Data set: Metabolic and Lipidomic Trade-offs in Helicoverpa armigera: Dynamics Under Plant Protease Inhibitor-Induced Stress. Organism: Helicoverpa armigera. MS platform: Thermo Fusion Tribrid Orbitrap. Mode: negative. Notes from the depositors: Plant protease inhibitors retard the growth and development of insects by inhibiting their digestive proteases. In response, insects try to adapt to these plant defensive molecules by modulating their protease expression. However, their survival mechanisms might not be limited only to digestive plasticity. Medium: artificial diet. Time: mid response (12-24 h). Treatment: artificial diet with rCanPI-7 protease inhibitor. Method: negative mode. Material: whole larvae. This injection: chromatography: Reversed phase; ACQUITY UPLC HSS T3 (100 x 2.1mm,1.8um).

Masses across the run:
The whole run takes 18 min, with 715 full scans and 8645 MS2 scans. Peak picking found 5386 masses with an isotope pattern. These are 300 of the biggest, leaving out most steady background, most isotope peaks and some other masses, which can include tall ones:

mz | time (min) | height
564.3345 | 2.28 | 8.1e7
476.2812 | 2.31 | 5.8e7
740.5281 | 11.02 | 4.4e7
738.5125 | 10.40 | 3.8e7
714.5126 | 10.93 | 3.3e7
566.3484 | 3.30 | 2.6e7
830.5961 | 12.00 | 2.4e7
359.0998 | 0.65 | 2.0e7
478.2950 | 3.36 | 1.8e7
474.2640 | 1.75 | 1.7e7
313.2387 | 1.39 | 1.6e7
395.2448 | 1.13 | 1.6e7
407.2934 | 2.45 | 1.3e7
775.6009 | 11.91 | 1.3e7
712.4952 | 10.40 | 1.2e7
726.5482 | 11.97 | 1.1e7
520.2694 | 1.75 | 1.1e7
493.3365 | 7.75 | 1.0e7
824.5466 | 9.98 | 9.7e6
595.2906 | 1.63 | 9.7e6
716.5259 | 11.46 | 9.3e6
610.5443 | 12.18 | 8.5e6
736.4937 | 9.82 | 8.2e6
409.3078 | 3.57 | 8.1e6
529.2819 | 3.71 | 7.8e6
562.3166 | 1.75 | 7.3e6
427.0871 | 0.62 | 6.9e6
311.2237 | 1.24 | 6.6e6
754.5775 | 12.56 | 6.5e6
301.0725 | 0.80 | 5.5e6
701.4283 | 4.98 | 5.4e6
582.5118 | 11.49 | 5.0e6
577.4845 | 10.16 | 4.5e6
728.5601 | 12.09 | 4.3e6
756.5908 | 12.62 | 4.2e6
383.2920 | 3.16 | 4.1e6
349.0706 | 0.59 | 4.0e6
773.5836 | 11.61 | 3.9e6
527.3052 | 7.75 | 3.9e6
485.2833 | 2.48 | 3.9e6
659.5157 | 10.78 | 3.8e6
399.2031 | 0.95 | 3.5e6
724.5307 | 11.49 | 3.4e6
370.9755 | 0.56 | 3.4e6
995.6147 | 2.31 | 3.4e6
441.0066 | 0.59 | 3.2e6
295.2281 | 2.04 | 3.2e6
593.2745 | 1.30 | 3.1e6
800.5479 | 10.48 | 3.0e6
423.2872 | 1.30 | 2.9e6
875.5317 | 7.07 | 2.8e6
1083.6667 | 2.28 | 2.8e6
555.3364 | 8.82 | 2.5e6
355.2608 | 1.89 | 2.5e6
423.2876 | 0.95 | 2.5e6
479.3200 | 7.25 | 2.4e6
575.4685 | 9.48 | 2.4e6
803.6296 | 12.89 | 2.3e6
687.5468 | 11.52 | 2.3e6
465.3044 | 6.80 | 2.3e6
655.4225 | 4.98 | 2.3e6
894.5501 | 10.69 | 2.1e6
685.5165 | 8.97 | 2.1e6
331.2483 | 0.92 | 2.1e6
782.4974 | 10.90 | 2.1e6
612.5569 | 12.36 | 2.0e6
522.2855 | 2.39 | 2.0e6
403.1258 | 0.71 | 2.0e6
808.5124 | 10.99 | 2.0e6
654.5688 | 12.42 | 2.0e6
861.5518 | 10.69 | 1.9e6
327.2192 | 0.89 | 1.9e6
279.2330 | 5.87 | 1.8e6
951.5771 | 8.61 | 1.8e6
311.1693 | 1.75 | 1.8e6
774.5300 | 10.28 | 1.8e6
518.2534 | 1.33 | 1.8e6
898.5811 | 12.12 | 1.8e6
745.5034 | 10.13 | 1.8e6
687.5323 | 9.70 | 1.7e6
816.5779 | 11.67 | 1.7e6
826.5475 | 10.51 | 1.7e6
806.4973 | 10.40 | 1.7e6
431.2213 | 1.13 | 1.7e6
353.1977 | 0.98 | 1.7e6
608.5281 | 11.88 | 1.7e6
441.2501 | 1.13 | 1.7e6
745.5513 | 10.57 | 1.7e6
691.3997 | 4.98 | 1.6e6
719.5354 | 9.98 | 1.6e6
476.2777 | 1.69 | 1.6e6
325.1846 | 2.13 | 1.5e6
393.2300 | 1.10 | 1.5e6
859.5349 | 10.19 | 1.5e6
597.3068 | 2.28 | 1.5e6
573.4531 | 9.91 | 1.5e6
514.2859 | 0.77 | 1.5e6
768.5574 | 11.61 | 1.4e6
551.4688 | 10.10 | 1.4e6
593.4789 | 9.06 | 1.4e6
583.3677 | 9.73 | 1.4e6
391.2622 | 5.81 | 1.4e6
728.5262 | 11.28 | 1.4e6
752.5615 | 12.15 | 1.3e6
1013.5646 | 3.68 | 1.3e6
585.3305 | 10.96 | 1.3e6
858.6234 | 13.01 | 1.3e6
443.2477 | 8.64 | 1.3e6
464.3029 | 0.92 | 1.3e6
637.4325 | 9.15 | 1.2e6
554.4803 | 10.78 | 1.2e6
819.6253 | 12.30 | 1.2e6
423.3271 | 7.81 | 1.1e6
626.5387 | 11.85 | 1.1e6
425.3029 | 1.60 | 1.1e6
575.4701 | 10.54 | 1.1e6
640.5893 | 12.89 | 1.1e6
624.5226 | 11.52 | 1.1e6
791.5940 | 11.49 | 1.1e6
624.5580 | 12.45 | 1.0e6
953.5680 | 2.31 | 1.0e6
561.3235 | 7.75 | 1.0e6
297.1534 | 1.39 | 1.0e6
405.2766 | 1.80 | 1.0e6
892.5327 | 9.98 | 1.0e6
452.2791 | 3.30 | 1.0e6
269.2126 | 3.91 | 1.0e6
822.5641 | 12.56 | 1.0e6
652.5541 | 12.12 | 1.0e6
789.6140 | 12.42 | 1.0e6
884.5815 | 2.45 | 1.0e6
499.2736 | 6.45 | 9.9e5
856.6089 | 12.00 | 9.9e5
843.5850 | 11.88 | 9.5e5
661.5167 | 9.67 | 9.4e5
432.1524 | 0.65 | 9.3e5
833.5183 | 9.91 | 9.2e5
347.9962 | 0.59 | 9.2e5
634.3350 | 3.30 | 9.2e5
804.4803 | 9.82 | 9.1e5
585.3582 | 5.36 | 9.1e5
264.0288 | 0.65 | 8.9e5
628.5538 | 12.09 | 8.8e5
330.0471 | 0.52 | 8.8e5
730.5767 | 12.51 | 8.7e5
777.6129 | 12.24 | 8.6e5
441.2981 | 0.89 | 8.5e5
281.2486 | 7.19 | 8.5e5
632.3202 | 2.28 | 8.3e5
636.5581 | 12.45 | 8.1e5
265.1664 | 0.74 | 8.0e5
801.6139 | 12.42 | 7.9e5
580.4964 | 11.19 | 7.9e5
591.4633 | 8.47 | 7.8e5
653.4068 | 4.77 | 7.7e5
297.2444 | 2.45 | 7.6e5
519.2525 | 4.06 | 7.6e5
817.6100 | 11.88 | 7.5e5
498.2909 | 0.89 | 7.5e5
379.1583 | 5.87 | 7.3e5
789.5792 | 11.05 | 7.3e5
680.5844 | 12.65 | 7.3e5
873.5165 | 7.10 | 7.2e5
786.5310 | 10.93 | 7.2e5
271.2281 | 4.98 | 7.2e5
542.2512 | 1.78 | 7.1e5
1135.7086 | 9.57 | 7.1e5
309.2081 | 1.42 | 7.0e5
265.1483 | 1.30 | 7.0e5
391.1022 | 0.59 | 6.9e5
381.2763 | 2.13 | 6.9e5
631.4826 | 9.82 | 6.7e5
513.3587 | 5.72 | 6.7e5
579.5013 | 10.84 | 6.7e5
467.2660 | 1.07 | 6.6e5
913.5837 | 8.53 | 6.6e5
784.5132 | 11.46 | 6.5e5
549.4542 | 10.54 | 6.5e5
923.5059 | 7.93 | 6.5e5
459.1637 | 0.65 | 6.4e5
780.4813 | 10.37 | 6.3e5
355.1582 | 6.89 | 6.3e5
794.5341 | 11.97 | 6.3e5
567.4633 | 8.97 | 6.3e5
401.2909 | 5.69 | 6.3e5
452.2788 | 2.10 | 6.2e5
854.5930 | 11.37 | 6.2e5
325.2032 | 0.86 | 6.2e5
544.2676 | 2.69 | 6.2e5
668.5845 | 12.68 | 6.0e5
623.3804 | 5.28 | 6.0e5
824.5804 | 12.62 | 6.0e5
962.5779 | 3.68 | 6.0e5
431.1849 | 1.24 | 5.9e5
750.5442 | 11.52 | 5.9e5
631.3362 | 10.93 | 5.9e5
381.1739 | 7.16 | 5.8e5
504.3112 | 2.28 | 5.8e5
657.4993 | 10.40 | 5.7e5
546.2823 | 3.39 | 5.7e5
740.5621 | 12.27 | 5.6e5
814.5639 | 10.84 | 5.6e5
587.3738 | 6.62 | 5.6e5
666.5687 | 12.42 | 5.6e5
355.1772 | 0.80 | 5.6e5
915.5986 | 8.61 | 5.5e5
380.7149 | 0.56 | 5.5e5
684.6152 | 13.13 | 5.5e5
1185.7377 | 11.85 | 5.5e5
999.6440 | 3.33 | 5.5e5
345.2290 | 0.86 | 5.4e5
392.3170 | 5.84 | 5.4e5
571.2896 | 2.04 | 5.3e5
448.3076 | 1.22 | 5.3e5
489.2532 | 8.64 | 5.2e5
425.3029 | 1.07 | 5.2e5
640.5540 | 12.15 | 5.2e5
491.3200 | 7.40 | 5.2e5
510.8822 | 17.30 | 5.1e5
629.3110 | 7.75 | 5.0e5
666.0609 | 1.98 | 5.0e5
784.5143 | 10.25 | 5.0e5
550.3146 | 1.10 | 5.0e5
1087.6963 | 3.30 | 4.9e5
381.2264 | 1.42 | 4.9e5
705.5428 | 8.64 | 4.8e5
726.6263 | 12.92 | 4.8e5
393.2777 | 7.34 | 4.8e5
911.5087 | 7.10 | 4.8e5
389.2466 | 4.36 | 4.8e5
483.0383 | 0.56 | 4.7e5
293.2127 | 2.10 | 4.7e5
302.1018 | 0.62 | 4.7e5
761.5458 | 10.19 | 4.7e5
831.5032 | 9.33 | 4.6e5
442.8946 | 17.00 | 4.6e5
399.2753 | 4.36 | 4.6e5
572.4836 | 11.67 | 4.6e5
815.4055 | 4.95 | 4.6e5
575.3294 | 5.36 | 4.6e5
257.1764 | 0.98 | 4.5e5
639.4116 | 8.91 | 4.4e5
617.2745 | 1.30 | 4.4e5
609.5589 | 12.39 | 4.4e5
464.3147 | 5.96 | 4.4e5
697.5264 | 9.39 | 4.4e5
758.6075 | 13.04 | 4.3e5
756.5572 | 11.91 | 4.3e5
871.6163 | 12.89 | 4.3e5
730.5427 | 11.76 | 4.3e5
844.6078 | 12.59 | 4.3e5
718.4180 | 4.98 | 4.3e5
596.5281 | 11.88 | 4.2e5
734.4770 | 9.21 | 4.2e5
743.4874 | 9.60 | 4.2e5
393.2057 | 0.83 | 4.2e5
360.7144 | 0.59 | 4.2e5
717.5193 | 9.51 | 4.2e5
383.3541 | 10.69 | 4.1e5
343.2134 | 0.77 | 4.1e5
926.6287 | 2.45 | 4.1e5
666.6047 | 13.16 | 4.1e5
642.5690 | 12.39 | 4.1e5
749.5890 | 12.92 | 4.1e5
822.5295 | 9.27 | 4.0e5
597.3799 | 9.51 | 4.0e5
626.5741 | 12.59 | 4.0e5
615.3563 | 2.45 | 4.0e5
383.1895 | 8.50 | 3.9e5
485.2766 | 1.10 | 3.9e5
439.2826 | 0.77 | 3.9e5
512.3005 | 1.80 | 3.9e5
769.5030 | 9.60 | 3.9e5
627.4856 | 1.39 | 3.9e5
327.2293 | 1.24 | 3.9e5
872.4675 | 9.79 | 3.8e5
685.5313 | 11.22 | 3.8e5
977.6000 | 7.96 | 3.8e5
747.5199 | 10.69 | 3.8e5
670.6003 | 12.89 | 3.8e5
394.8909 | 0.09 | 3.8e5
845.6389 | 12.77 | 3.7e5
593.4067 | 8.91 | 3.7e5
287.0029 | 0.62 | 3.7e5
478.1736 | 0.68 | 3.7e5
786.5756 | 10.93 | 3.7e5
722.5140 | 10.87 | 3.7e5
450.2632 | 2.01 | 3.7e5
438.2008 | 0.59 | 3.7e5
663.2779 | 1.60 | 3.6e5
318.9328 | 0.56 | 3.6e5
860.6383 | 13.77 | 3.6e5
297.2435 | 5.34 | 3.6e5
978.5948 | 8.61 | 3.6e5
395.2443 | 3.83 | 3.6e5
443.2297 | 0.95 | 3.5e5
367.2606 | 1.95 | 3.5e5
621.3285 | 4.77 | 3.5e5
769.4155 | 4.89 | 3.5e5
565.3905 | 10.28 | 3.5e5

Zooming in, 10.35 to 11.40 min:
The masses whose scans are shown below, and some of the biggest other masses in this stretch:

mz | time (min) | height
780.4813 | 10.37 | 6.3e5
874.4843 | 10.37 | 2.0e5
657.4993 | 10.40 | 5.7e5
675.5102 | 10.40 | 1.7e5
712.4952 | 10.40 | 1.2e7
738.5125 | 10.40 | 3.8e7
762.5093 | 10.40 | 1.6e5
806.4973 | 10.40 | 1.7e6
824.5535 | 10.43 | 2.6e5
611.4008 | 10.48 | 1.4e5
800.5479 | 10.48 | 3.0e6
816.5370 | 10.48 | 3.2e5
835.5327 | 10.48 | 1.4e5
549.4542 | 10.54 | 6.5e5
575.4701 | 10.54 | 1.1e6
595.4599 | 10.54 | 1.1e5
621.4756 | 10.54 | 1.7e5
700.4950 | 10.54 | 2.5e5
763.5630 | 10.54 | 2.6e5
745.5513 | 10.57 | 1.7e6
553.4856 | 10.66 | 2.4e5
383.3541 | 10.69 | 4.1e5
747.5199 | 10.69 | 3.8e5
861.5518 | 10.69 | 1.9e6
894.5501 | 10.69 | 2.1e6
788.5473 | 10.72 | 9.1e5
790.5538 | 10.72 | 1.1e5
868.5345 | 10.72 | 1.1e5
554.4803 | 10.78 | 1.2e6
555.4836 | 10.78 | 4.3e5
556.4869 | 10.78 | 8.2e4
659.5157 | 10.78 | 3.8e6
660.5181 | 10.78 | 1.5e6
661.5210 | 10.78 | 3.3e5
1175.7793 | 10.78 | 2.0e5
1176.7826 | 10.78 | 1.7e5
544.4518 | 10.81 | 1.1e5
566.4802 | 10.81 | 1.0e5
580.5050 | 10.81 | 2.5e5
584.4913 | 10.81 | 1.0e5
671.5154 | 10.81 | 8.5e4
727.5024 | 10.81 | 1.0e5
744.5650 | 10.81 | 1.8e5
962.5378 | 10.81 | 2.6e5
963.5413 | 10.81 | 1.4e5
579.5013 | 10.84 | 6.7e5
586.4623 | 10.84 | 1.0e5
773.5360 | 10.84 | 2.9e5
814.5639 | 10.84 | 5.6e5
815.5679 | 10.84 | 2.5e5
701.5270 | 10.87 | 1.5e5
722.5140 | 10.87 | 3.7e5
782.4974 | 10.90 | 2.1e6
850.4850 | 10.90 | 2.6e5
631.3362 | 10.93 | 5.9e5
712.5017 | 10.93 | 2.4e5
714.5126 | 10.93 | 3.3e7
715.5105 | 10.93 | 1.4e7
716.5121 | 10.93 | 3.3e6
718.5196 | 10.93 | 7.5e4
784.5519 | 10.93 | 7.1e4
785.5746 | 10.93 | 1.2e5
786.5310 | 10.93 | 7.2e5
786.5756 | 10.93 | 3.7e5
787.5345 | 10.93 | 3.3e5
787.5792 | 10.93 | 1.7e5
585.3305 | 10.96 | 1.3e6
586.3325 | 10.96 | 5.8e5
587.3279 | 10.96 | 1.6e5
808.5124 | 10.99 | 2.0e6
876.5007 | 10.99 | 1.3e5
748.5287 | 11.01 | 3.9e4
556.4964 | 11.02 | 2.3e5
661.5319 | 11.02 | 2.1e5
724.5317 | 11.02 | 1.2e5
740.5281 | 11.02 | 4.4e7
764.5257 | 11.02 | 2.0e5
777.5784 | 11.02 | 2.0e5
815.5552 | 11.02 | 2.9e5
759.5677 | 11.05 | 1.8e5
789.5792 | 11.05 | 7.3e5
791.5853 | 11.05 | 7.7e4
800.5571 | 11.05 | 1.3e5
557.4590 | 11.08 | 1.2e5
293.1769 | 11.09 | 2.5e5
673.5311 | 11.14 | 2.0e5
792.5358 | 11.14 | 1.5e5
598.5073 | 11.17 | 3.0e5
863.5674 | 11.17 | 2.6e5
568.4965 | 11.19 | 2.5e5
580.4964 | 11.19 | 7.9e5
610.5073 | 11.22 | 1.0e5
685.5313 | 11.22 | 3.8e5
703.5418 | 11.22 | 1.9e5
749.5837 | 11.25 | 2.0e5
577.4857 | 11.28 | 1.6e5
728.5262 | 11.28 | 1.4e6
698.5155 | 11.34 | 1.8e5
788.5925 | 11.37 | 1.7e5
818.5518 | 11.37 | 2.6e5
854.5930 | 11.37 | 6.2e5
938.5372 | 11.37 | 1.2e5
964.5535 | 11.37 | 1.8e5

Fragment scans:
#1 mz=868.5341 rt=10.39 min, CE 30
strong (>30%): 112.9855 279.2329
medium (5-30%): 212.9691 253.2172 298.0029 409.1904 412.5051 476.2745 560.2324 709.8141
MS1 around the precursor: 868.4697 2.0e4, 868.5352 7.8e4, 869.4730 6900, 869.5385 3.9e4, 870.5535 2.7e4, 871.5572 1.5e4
Tentative composition C46H79NO12P-. A better scan would help confirm this. Some main peaks are unassigned, so the spectrum may be mixed.

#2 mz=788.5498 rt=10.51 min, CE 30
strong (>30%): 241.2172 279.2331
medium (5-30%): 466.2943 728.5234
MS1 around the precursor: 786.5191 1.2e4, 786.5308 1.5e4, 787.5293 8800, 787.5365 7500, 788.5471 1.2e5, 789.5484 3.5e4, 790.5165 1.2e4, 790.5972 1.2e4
PC 15:0_18:2, C41H78NO8P, [M+HCOO]-; phosphatidylcholine by its class-specific fragments.
Peak assignments:
- 728.5234: C40H75NO8P- loss of C2H4O2
- 466.2943: C22H45NO7P-
- 279.2331: C18H31O2-
- 241.2172: C15H29O2-

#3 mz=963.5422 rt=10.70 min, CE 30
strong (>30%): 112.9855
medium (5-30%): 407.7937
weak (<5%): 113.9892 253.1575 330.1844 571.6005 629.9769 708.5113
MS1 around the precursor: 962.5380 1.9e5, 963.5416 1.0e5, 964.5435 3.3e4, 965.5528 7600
Probably PI 35:1, C44H83O13P, as [M+CF3COO]-. Another ion of the same compound would help confirm this.
Peak assignments:
- 571.6005: C38H77F2-
- 253.1575: C11H26O4P-
- 112.9855: C2F3O2-

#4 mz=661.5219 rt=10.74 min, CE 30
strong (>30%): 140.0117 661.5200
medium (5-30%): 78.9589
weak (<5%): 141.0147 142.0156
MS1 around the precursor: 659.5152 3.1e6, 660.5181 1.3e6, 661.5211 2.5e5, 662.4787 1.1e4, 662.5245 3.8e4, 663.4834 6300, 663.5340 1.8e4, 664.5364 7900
Tentatively the lipid PE-Cer 34:1;O2 (C36H73N2O6P, [M-H]-). What was isolated is the M+2 isotope of that ion.

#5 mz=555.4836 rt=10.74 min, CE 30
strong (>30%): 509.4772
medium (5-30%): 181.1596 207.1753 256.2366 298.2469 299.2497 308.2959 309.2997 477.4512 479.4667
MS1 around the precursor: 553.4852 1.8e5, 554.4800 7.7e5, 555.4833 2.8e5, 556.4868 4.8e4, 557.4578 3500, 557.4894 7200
Tentative composition C33H64NO5-. What was isolated is the M+1 isotope of that ion.

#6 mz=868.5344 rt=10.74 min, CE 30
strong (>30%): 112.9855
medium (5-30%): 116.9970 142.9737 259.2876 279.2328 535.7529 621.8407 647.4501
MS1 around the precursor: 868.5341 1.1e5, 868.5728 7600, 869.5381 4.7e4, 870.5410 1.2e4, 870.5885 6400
Tentative composition C44H80NNaO12P-. Another ion of the same compound would help confirm this.
Peak assignments:
- 279.2328: C18H31O2-
- 112.9855: C2H2NaO4-

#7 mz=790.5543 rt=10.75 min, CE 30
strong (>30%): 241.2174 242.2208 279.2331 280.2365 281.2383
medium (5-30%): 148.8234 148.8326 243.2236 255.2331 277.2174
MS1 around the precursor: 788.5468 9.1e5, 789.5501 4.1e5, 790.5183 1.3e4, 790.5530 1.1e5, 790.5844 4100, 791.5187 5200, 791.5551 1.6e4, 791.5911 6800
Tentative composition C42H79NO10P-. What was isolated is the M+2 isotope of that ion.

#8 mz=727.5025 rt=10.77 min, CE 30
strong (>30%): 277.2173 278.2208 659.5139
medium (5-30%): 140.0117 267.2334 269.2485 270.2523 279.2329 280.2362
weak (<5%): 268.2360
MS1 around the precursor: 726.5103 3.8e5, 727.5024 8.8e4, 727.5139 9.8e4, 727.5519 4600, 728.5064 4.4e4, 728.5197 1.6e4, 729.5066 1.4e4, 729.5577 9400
Probably PE-Cer 34:1;O2, C36H73N2O6P, as [M-H+HCOONa]-. Another ion of the same compound would help confirm this. The spectrum may be mixed.
Peak assignments:
- 279.2329: C18H31O2-
- 277.2173: C18H29O2-
- 269.2485: C17H33O2-
- 267.2334: C17H31O2-

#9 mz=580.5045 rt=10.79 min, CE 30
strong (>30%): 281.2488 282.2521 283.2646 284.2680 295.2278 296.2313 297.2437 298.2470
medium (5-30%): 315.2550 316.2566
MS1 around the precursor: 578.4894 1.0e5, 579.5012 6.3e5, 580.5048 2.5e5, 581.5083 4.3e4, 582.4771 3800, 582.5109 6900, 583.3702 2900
Tentative composition C36H67O5-. What was isolated is the M+1 isotope of that ion.

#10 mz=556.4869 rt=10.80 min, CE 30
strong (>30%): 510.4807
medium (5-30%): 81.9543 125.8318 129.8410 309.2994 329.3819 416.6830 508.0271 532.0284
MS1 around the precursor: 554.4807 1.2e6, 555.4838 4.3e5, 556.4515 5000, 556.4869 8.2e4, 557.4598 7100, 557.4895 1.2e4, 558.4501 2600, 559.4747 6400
Tentative composition C33H64NO5-. What was isolated is the M+2 isotope of that ion.

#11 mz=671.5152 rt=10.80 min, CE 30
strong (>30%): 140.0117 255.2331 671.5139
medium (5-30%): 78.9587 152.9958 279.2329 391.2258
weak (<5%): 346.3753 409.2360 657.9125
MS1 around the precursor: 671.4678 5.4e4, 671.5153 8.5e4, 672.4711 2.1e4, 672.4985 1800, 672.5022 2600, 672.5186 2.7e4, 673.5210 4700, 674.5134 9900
Likely formula C37H73N2O6P ([M-H]-, ion C37H72N2O6P-).
Peak assignments:
- 671.5139: precursor
- 391.2258: C19H36O6P-
- 279.2329: C18H31O2-
- 255.2331: C16H31O2-
- 152.9958: C3H6O5P-
- 140.0117: C2H7NO4P-
- 78.9587: O3P-

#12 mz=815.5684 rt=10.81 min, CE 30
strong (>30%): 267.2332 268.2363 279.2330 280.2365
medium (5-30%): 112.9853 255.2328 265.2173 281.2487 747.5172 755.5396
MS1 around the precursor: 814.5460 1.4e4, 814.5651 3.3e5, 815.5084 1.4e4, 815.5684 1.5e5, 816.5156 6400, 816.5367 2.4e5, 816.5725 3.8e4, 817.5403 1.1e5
Tentative composition C44H81NO10P-.

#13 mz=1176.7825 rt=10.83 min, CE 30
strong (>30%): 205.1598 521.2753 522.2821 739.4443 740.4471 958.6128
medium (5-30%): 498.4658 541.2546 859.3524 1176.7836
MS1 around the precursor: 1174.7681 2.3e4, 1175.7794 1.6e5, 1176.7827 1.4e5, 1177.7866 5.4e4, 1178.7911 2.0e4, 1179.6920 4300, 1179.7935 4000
Composition C73H107O12-; not identified further. What was isolated is the M+1 isotope of that ion.

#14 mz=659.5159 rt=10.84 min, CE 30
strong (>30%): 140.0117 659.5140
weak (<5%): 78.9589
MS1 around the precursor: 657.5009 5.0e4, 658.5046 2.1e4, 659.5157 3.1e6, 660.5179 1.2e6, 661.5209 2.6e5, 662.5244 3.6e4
Elutes with scan 8, and together they fit one molecule, C36H73N2O6P, as [M-H+HCOONa]- there and [M-H]- here. Probably PE-Cer 34:1;O2, C36H73N2O6P, as [M-H]-.
Peak assignments:
- 659.5140: precursor
- 140.0117: C2H7NO4P-
- 78.9589: O3P-

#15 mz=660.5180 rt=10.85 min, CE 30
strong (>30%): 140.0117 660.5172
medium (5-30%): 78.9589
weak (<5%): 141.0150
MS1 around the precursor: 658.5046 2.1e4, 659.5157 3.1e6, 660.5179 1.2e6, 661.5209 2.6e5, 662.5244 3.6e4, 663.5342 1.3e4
Probably PE-Cer 34:1;O2, C36H73N2O6P, as [M-H]-. What was isolated is the M+1 isotope of that ion.

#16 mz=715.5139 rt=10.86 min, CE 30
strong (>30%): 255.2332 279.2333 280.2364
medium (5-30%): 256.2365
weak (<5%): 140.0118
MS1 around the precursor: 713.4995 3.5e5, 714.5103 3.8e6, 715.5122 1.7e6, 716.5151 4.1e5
Tentatively the lipid PE 34:2 (C39H74NO8P, [M-H]-). What was isolated is the M+1 isotope of that ion.

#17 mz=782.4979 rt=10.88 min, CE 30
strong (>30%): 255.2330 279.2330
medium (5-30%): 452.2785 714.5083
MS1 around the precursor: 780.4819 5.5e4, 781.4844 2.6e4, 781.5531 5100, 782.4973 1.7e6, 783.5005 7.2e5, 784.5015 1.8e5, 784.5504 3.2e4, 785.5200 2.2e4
Probably PE 36:5, C41H72NO8P, as [M+HCOO]-. Another ion of the same compound would help confirm this.
Peak assignments:
- 452.2785: C21H43NO7P-
- 279.2330: C18H31O2-
- 255.2330: C16H31O2-

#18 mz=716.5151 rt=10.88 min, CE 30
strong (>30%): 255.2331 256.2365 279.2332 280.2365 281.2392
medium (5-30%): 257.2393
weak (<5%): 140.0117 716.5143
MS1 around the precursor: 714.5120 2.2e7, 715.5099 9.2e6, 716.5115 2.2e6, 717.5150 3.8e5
Tentative composition C39H73NO8P-. What was isolated is the M+2 isotope of that ion.

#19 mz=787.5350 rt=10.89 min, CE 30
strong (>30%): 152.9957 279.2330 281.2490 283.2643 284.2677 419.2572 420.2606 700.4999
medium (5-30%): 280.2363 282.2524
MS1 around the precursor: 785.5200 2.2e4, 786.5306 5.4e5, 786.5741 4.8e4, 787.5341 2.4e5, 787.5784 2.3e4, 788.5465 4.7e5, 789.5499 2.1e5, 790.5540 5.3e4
Composition C42H77NO10P-; not identified further. Class: Glycerophospholipids. What was isolated is the M+1 isotope of that ion.

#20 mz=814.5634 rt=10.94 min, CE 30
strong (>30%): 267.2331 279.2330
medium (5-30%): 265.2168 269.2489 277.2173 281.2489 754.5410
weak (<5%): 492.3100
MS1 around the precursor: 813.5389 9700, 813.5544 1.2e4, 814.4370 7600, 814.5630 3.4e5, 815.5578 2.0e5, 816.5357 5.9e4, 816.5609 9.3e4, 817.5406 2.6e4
[M+HCOO]- of PC 17:1_18:2, C43H80NO8P (rule-based lipid annotation).
Peak assignments:
- 754.5410: C42H77NO8P- loss of C2H4O2
- 492.3100: C24H47NO7P-
- 281.2489: C18H33O2-
- 279.2330: C18H31O2-
- 277.2173: C18H29O2-
- 269.2489: C17H33O2-
- 267.2331: C17H31O2-
- 265.2168: C17H29O2-

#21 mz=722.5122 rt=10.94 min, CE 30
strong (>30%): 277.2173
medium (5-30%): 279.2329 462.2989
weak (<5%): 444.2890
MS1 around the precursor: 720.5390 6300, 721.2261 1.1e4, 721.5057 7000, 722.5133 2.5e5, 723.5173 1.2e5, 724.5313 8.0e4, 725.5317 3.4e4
Probably PE O-36:5, C41H74NO7P, as [M-H]-.
Peak assignments:
- 462.2989: C23H45NO6P-
- 444.2890: C23H43NO5P-
- 279.2329: C18H31O2-
- 277.2173: C18H29O2-

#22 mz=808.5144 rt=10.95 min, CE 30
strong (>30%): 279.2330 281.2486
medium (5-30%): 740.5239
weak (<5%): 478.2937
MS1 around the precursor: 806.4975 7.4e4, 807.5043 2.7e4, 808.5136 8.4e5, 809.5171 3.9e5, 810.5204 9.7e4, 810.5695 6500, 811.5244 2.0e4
Tentatively the lipid PE 36:3 (C41H76NO8P, [M-H+HCOONa]-). Another ion of the same compound would help confirm this.
Peak assignments:
- 281.2486: C18H33O2-
- 279.2330: C18H31O2-

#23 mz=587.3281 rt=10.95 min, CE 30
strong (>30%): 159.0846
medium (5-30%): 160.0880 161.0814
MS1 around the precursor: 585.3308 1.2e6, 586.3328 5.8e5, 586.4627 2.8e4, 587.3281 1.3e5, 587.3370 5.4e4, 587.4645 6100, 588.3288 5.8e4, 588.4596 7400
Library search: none. Candidate ion formulas, none certain: C31H47N4O5S-, score 0.17.

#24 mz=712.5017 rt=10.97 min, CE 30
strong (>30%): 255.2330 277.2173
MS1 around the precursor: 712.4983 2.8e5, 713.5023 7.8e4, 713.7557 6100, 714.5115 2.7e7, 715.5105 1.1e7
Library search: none. Candidate ion formulas, none certain: C39H70NO10-, score 0.89. If right, neutral C39H71NO10, [M-H]-. Under C39H70NO10-: peaks explained: 277.2173 C18H29O2-, 255.2330 C16H31O2-.

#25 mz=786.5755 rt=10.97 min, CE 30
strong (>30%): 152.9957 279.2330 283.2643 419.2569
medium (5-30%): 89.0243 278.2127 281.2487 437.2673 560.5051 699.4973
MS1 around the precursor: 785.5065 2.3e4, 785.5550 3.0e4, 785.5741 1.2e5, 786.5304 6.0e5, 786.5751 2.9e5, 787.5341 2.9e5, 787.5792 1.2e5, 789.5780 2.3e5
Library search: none. No formula scored well. The spectrum may be mixed.

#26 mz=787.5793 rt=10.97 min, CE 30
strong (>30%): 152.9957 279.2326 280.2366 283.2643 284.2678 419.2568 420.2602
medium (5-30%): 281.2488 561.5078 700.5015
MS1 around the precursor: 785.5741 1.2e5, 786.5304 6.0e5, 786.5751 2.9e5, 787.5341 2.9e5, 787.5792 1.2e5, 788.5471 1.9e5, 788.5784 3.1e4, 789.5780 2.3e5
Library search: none. No formula scored well. The spectrum may be mixed.

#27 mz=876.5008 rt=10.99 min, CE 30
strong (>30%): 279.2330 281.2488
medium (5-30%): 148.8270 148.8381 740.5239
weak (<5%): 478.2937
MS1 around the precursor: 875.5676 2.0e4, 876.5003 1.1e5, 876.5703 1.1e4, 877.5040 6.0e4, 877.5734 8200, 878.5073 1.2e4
Tentative composition C45H76NNaO12P-. Another ion of the same compound would help confirm this.
Peak assignments:
- 281.2488: C18H33O2-
- 279.2330: C18H31O2-

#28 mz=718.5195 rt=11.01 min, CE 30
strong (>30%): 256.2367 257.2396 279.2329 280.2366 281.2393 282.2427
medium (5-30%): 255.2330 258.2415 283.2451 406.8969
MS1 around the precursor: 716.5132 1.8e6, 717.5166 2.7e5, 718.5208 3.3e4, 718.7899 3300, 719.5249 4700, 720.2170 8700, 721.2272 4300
Composition C42H73NO6P-; not identified further. Another ion of the same compound would help confirm this.
Peak assignments:
- 282.2427: C17H32NO2-
- 279.2329: C18H31O2-
- 255.2330: C16H31O2-

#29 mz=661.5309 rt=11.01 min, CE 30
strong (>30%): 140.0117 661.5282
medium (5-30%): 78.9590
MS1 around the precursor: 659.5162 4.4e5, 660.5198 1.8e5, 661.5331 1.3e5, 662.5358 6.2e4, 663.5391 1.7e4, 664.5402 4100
Tentatively the lipid PE-Cer 34:0;O2 (C36H75N2O6P, [M-H]-). A better scan would help confirm this.
Peak assignments:
- 661.5282: precursor
- 140.0117: C2H7NO4P-
- 78.9590: O3P-

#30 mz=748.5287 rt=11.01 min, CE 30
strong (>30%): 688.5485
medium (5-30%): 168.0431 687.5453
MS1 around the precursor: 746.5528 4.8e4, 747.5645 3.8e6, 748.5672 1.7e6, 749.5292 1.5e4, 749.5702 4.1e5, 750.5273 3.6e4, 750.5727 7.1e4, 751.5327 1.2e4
Tentative composition C43H75NO7P-. The spectrum may be mixed.

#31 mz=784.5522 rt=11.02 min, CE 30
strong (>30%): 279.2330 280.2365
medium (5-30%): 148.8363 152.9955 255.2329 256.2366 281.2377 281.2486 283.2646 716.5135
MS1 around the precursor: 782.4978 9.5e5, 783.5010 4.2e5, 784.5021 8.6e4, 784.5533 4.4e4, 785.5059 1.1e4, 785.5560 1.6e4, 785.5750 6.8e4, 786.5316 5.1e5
Tentative composition C43H79NO9P-. The spectrum may be mixed.
Peak assignments:
- 283.2646: C18H35O2-
- 281.2486: C18H33O2-
- 279.2330: C18H31O2-
- 255.2329: C16H31O2-
- 152.9955: C3H6O5P-

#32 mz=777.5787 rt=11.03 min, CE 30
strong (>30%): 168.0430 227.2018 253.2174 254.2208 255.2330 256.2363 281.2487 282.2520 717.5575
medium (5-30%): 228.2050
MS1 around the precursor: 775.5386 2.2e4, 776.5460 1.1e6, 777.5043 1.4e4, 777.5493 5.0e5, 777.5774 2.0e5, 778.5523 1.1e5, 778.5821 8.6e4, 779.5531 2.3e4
Tentatively the lipid SM 35:1;O3 (C40H81N2O7P, [M+HCOO]-). The spectrum may be mixed.
Peak assignments:
- 717.5575: C39H78N2O7P- loss of C2H4O2
- 281.2487: C18H33O2-
- 255.2330: C16H31O2-
- 253.2174: C16H29O2-
- 227.2018: C14H27O2-
- 168.0430: C4H11NO4P-

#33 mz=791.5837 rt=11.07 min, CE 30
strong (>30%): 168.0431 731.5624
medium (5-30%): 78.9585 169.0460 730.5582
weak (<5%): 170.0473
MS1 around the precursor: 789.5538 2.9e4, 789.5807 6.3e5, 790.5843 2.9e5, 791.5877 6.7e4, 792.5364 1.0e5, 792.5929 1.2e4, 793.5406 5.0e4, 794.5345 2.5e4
Tentatively the lipid SM 36:2;O3 (C41H81N2O7P, [M+HCOO]-). What was isolated is the M+2 isotope of that ion.

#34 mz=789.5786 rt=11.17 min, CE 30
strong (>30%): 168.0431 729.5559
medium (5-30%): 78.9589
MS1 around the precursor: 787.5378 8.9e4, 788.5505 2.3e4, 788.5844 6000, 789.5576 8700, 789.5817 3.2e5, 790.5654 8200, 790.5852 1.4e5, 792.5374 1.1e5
Probably SM 36:2;O3, C41H81N2O7P, as [M+HCOO]-.
Peak assignments:
- 729.5559: C40H78N2O7P- loss of C2H4O2
- 168.0431: C4H11NO4P-
- 78.9589: O3P-

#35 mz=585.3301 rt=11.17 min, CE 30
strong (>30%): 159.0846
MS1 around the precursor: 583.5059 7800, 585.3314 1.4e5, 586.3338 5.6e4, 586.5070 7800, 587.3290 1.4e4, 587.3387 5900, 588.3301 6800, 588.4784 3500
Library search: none. Candidate ion formulas, none certain: C27H53O11S-, score 0.23.

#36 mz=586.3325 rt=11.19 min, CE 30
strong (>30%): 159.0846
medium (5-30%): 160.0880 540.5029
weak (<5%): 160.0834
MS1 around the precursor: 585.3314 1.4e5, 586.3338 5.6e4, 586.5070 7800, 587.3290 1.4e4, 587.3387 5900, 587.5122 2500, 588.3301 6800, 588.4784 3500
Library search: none. Candidate ion formulas, none certain: C32H48N3O5S-, score 0.21.

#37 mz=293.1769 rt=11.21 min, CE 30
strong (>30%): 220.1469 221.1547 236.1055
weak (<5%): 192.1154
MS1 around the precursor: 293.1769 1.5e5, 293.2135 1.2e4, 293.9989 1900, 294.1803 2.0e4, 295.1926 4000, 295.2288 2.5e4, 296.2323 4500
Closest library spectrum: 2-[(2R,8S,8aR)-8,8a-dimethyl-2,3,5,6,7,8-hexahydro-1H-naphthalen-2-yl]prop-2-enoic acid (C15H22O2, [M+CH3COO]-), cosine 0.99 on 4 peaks; too weak to name it. Candidate ion formulas, none certain: C17H25O4-, score 0.78.

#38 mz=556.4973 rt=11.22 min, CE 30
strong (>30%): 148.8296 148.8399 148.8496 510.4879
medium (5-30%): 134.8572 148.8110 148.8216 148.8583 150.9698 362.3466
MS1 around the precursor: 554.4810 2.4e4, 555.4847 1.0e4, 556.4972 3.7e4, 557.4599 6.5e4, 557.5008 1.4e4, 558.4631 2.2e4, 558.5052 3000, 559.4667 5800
Composition C33H66NO5-; not identified further. A better scan would help confirm this. Some main peaks are unassigned, so the spectrum may be mixed.

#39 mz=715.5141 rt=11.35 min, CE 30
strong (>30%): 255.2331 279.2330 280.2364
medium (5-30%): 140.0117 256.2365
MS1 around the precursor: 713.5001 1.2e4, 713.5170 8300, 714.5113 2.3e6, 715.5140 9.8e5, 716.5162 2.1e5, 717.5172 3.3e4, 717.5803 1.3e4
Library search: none. No formula scored well.

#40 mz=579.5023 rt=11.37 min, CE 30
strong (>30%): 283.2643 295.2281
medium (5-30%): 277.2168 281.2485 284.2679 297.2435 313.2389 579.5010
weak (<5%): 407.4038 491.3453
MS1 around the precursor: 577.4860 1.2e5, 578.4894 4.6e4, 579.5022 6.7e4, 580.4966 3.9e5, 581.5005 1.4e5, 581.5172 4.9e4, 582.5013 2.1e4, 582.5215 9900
Tentative composition C36H67O5-.
Peak assignments:
- 579.5010: precursor
- 313.2389: C18H33O4-
- 297.2435: C18H33O3-
- 295.2281: C18H31O3-
- 283.2643: C18H35O2-
- 281.2485: C18H33O2-
- 277.2168: C18H29O2-

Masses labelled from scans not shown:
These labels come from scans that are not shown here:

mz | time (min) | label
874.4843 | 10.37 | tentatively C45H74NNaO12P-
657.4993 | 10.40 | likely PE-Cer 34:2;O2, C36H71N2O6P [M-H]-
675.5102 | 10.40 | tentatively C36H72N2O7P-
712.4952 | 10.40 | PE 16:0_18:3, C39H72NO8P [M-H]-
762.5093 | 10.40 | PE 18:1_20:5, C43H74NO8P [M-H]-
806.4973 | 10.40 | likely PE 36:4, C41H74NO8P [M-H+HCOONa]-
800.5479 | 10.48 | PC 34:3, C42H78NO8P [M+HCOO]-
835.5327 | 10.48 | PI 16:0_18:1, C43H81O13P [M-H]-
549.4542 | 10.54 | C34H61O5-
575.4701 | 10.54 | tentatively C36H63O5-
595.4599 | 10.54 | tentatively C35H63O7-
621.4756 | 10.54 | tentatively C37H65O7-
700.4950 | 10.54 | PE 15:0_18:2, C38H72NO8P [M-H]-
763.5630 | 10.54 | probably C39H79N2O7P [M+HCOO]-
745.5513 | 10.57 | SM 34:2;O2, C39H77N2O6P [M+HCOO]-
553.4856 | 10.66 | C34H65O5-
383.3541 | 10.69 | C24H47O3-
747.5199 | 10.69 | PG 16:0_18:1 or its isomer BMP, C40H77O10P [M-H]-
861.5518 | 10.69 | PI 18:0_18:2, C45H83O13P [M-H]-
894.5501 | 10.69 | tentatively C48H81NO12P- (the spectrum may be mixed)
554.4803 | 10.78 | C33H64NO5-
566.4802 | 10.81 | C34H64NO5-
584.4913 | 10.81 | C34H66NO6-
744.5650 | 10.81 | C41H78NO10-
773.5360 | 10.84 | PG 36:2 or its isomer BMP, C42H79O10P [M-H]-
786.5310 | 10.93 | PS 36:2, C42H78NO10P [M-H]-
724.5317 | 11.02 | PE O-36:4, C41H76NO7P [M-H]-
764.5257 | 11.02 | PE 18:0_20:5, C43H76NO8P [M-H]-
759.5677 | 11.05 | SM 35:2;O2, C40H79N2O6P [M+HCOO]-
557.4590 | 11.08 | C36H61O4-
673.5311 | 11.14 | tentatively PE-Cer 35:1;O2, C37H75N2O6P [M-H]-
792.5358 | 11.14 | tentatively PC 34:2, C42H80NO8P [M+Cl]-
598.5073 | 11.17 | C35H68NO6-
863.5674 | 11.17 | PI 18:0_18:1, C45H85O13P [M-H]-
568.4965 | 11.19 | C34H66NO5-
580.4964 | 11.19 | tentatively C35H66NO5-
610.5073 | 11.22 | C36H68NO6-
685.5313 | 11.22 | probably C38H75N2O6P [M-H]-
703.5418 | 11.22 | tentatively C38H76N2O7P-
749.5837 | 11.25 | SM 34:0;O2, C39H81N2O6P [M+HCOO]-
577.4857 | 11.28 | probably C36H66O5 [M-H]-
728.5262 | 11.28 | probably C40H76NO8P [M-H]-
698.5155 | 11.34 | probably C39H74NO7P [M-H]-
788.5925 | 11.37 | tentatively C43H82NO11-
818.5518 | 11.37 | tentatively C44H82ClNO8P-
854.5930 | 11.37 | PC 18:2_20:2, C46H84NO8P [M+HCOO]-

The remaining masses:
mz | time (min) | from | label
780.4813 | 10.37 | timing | probably [M-H+HCOONa]- of the molecule that gives 712.4952 (PE 16:0_18:3)
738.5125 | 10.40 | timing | probably [M-H]- of the molecule that gives 806.4973 (likely PE 36:4)
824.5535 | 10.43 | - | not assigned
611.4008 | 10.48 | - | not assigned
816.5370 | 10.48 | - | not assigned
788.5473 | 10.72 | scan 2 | PC 15:0_18:2, C41H78NO8P [M+HCOO]-
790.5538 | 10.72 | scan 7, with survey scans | probably an isotope peak of 788.5473
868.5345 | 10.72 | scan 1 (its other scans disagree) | tentatively C46H79NO12P- (the spectrum may be mixed)
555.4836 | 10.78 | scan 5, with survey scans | probably an isotope peak of 554.4803
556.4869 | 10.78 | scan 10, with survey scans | probably an isotope peak of 553.4856
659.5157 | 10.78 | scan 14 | likely PE-Cer 34:1;O2, C36H73N2O6P [M-H]-
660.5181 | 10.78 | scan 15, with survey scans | probably an isotope peak of 659.5157
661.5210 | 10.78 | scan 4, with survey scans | probably an isotope peak of 659.5157
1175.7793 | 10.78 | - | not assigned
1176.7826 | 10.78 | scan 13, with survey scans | probably an isotope peak of 1175.7793
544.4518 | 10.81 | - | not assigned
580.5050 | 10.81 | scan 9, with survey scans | probably an isotope peak of 579.5013
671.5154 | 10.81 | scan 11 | probably C37H73N2O6P [M-H]-
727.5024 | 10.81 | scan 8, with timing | probably [M-H+HCOONa]- of the molecule that gives 659.5157 (likely PE-Cer 34:1;O2)
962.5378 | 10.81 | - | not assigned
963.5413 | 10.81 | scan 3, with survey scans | probably an isotope peak of 962.5378, and not the ion that its scan alone suggests
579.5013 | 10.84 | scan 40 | tentatively C36H67O5-
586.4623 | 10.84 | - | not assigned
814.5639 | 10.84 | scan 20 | PC 17:1_18:2, C43H80NO8P [M+HCOO]-
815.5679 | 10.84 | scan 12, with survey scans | probably an isotope peak of 814.5639
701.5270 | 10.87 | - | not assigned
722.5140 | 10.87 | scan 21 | likely PE O-36:5, C41H74NO7P [M-H]-
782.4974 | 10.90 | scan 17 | likely PE 36:5, C41H72NO8P [M+HCOO]-
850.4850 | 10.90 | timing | probably [M+HCOO+HCOONa]- of the molecule that gives 782.4974 (likely PE 36:5)
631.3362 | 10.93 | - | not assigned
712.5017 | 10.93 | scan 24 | not assigned
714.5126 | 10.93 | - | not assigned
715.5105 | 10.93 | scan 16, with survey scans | probably an isotope peak of 714.5126
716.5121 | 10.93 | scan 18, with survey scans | probably an isotope peak of 714.5126
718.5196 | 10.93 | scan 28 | probably C42H73NO6P-
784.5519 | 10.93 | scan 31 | tentatively C43H79NO9P- (the spectrum may be mixed)
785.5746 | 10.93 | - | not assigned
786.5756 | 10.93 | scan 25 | not assigned
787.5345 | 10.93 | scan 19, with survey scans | probably an isotope peak of 786.5310
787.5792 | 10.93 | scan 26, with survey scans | probably an isotope peak of 786.5756
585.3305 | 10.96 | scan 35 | not assigned
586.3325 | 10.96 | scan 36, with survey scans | probably an isotope peak of 585.3305
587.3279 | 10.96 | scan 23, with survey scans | probably an isotope peak of 585.3305
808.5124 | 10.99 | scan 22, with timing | tentatively PE 36:3, C41H76NO8P [M-H+HCOONa]-, though it may just be [M+Na-2H]- of the molecule that gives 786.5310 (PS 36:2)
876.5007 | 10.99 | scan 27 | tentatively C45H76NNaO12P-
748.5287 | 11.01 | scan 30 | tentatively C43H75NO7P- (the spectrum may be mixed)
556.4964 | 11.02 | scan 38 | probably C33H66NO5- (the spectrum may be mixed)
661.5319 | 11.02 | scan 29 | tentatively PE-Cer 34:0;O2, C36H75N2O6P [M-H]-
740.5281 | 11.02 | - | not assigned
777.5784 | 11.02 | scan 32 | tentatively SM 35:1;O3, C40H81N2O7P [M+HCOO]- (the spectrum may be mixed)
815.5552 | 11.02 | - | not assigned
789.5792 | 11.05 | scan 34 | likely SM 36:2;O3, C41H81N2O7P [M+HCOO]-
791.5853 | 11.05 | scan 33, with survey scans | probably an isotope peak of 789.5792
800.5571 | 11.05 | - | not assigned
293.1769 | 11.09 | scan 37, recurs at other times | not assigned (perhaps background, or a peak's tail)
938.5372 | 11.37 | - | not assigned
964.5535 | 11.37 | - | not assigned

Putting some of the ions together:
- At 10.40 min, 2 masses probably come from one molecule, PE 16:0_18:3 (C39H72NO8P): 712.4952 [M-H]- and 780.4813 [M-H+HCOONa]-.
- At 10.40 min, 2 masses probably come from one molecule, likely PE 36:4 (C41H74NO8P): 806.4973 [M-H+HCOONa]- and 738.5125 [M-H]-.
- At 10.78 min, 2 masses probably come from one molecule, likely PE-Cer 34:1;O2 (C36H73N2O6P): 659.5157 [M-H]- and 727.5024 [M-H+HCOONa]-.
- At 10.90 min, 2 masses probably come from one molecule, likely PE 36:5 (C41H72NO8P): 782.4974 [M+HCOO]- and 850.4850 [M+HCOO+HCOONa]-.